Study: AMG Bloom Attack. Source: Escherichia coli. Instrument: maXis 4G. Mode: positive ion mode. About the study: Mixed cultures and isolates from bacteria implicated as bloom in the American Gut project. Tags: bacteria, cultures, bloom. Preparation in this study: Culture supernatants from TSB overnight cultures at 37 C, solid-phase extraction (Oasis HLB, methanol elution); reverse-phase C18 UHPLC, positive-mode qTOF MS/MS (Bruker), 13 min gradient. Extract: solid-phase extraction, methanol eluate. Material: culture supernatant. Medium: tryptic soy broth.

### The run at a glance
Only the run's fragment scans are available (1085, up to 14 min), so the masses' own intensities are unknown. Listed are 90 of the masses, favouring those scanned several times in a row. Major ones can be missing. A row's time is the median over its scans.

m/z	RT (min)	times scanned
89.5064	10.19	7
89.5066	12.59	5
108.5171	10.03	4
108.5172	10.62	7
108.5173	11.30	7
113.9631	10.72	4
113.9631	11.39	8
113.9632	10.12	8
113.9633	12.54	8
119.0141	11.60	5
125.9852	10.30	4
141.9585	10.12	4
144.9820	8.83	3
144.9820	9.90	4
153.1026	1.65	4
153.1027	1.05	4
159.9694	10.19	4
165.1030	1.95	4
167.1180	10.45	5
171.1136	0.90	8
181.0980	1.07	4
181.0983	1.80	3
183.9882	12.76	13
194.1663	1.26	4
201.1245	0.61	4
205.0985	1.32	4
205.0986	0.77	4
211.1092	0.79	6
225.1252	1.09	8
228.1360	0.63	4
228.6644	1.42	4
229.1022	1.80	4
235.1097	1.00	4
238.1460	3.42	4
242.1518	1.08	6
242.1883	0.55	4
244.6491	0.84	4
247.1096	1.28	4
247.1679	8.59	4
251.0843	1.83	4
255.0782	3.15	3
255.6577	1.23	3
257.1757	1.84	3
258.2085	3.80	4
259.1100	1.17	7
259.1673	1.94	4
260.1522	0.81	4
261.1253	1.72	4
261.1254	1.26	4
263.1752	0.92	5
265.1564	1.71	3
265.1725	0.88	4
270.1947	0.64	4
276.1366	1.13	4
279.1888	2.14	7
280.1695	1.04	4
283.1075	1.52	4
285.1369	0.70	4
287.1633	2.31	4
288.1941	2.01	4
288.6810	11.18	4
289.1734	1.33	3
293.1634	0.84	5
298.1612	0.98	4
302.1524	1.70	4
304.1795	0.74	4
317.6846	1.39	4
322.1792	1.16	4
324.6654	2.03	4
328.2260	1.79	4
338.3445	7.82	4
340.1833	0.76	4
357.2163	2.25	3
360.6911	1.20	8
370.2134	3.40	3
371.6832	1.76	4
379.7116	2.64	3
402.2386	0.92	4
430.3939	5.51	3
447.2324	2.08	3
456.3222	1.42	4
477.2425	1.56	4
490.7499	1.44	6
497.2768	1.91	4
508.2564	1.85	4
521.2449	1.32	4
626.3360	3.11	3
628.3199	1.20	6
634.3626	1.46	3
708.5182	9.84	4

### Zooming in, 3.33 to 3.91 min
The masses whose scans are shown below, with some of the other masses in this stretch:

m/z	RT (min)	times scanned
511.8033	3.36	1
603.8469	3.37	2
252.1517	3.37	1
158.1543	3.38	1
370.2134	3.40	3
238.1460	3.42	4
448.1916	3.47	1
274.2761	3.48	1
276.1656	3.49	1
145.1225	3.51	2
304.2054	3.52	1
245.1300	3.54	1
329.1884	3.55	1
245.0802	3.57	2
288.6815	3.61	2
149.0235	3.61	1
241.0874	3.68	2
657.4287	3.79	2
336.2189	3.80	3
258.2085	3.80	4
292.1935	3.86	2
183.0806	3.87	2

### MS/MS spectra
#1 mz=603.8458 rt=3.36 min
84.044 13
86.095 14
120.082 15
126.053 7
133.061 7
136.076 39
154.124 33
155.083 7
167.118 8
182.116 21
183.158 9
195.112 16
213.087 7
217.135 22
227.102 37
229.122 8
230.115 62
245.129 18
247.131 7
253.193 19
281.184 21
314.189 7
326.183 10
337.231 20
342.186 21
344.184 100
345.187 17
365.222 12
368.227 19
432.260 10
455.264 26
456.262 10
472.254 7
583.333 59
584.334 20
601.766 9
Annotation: Low-mass fragments fit 154.124 C9H16NO+, 86.095 C5H12N+.

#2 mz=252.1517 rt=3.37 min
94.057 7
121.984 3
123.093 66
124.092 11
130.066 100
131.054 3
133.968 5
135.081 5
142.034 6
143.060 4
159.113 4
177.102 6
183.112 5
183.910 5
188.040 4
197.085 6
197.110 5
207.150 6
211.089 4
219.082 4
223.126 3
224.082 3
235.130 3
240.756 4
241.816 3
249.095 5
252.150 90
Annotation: Ion C16H18N3+, likely [M+H]+ of C16H17N3; structure open. Confidence 0.72. Class: Indoles and derivatives. A better scan would help confirm this.
Fragment ions: 123.093 C7H11N2+; 130.066 C9H8N+; 143.060 C9H7N2+; 252.150 C16H18N3+ (precursor)

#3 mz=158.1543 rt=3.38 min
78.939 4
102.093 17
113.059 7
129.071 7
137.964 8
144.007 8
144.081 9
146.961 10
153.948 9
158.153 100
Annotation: Ion formula probably C9H20NO+.

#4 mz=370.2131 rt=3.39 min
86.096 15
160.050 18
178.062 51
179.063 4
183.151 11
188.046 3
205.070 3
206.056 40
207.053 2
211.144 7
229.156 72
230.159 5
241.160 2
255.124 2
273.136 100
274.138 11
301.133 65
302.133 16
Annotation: Ion formula probably C21H28N3O3+. This ion alone may not settle the call. Confidence 0.60.
Fragment ions: 86.096 C5H12N+; 160.050 C8H6N3O+; 183.151 C10H19N2O+; 206.056 C9H8N3O3+; 211.144 C11H19N2O2+

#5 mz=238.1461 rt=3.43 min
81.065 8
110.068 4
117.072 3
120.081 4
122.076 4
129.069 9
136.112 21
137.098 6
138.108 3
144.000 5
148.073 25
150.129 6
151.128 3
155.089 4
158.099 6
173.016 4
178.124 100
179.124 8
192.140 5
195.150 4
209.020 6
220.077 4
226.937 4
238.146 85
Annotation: Ion C13H20NO3+, likely [M+H]+ of C13H19NO3; structure open. A better scan would help confirm this. Confidence 0.81.
Fragment ions: 120.081 C8H10N+; 129.069 C10H9+; 136.112 C9H14N+; 178.124 C11H16NO+ loss of C2H4O2; 192.140 C12H18NO+ loss of CH2O2; 238.146 C13H20NO3+ (precursor)

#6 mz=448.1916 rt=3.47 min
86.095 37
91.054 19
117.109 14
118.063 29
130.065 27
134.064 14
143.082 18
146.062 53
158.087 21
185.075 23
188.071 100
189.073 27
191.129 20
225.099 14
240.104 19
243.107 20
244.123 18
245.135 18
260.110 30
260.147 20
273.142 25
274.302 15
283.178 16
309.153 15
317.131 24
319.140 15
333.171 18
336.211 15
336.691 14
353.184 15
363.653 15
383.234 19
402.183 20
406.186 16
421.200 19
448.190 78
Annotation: Tentative formulas, best first: C22H30N3O5S+ 0.45. Mass differences fit CH2O2 to 402.183. Low-mass fragments fit 86.095 C5H12N+. Often a marker: 86.095 (leucine or isoleucine immonium); isomers are possible.

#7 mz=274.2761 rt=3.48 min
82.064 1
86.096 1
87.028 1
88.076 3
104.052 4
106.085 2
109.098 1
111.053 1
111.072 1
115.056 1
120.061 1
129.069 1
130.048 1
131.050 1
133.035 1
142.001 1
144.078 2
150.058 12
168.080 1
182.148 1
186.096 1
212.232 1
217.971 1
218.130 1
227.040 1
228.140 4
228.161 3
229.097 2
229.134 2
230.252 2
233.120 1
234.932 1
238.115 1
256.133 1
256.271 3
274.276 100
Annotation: Ion formula probably C16H36NO2+.

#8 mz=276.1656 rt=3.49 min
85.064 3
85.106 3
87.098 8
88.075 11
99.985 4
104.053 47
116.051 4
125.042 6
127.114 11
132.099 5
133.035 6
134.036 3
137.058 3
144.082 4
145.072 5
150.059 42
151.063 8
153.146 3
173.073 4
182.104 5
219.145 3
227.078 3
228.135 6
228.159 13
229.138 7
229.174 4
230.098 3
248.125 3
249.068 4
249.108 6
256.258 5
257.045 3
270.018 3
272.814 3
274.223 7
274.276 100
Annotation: Composition C13H26NO3S+; not identified further. A better scan would help confirm this. Confidence 0.96.
Fragment ions: 88.075 C4H10NO+; 104.053 C4H10NS+; 125.042 C7H9S+; 150.059 C5H12NO2S+; 228.159 C12H22NO3+ loss of CH4S

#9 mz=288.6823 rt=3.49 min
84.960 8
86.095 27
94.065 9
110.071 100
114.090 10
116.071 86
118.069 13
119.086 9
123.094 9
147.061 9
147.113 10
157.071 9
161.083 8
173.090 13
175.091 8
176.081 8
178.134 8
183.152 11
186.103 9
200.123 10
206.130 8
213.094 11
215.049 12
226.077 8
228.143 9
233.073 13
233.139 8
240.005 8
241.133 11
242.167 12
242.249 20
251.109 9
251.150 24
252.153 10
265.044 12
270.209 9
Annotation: Low-mass fragments fit 86.095 C5H12N+. Often a marker: 86.095 (leucine or isoleucine immonium); isomers are possible.

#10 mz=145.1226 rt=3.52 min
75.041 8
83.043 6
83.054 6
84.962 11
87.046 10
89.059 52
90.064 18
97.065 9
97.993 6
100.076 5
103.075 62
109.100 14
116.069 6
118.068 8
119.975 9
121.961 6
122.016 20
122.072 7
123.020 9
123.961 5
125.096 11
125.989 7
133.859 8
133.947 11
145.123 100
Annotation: Ion C8H17O2+, likely [M+H]+ of C8H16O2; structure open.

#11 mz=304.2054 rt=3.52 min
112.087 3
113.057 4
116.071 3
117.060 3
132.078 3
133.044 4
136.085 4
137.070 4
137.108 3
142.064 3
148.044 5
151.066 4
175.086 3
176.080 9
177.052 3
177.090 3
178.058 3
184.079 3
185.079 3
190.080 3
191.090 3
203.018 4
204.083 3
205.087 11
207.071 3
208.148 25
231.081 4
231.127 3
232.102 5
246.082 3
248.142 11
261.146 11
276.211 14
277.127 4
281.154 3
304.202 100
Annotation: Ion formula probably C17H26N3O2+. A better scan would help confirm this.

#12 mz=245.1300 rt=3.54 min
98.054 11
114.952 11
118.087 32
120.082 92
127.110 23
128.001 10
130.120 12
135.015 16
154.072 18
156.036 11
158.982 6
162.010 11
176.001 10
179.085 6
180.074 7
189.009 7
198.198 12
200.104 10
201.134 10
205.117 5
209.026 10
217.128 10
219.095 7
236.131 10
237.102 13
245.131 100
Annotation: Composition C14H17N2O2+; not identified further. A better scan would help confirm this.

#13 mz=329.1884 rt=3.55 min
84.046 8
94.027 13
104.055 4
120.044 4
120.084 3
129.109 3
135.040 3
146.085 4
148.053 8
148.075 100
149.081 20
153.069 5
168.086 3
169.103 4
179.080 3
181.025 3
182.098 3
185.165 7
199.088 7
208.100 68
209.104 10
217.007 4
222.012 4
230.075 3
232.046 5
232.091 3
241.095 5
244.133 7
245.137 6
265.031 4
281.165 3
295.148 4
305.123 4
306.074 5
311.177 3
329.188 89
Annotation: Ion formula probably C19H25N2O3+. Confidence 0.67.
Fragment ions: 84.046 C4H6NO+; 94.027 C5H4NO+; 120.044 C7H6NO+; 148.075 C9H10NO+; 153.069 C12H9+; 199.088 C12H11N2O+; 241.095 C14H13N2O2+ loss of C5H12O; 244.133 C15H18NO2+ loss of C4H7NO; 329.188 C19H25N2O3+ (precursor)

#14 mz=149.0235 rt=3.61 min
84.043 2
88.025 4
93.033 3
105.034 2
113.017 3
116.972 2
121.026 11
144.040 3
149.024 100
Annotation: Composition C8H5O3+; not identified further.

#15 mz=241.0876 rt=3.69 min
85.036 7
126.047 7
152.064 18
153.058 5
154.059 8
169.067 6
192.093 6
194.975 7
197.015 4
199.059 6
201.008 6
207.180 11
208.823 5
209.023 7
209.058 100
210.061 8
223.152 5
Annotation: Ion C15H13O3+, likely [M+H]+ of C15H12O3; structure open. A better scan would help confirm this. Confidence 0.85.
Structure candidates for C15H12O3 [M+H]+, most likely first: Methyl 2-benzoylbenzoate, COC(=O)c1ccccc1C(=O)c1ccccc1 (0.31); methyl 2H-benzo[f]isochromene-7-carboxylate, COC(=O)c1cccc2c3c(ccc12)=COCC=3 (0.07); none of these (0.62)
Fragment ions: 209.058 C14H9O2+ loss of CH4O

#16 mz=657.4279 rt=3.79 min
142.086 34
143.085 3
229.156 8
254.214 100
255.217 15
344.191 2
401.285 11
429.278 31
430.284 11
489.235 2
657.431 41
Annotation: Ion formula probably C36H57N4O7+. Confidence 0.57.
Fragment ions: 142.086 C7H12NO2+; 254.214 C15H28NO2+; 429.278 C25H37N2O4+

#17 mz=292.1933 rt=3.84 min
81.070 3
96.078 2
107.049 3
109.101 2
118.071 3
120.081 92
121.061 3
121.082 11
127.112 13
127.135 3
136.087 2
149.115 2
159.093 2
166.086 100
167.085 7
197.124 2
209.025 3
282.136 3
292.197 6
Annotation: [M+H]+ of C17H25NO3; best candidate, uncertain: Phe-C8:0, CCCCCCCC(=O)NC(Cc1ccccc1)C(=O)O. Confidence 0.69. Class: Carboxylic acids and derivatives.
Structure candidates for C17H25NO3 [M+H]+, most likely first: Phe-C8:0, CCCCCCCC(=O)NC(Cc1ccccc1)C(=O)O (0.69); none of these (0.31)
Fragment ions: 120.081 C8H10N+; 127.112 C8H15O+; 166.086 C9H12NO2+

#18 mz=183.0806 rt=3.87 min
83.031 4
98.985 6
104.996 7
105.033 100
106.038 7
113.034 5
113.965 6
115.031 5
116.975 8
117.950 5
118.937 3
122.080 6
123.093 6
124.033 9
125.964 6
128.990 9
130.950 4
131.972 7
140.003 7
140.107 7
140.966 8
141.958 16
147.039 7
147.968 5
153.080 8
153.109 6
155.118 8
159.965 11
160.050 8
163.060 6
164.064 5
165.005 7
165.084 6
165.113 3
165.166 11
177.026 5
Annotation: [M+H]+ of C13H10O; best candidate, uncertain: Benzophenone, O=C(c1ccccc1)c1ccccc1. Confidence 0.57. Class: Benzene and substituted derivatives.
Structure candidates for C13H10O [M+H]+, most likely first: Benzophenone, O=C(c1ccccc1)c1ccccc1 (0.57); Atractylodin, CC=CC#CC#CC=Cc1ccco1 (0.05); none of these (0.38)
Fragment ions: 105.033 C7H5O+ loss of C6H6

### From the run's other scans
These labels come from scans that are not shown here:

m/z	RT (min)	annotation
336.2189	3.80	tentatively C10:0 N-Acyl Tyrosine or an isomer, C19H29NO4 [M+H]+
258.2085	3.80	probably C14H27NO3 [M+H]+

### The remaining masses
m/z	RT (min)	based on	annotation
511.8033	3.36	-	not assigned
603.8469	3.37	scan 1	not assigned
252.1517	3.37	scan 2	probably C16H17N3 [M+H]+
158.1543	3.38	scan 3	tentatively C9H20NO+
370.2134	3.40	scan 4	tentatively C21H28N3O3+
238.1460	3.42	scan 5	probably C13H19NO3 [M+H]+
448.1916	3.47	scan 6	not assigned
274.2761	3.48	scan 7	tentatively C16H36NO2+
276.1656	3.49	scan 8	probably C13H26NO3S+
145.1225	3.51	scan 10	probably C8H16O2 [M+H]+
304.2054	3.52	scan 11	tentatively C17H26N3O2+
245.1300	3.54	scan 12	probably C14H17N2O2+
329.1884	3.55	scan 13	tentatively C19H25N2O3+
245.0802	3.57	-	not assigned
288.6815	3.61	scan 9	not assigned
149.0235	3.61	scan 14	probably C8H5O3+
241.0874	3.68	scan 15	probably C15H12O3 [M+H]+
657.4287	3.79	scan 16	tentatively C36H57N4O7+
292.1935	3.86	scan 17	tentatively Phe-C8:0, C17H25NO3 [M+H]+
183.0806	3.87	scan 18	tentatively Benzophenone, C13H10O [M+H]+, usually a lab contaminant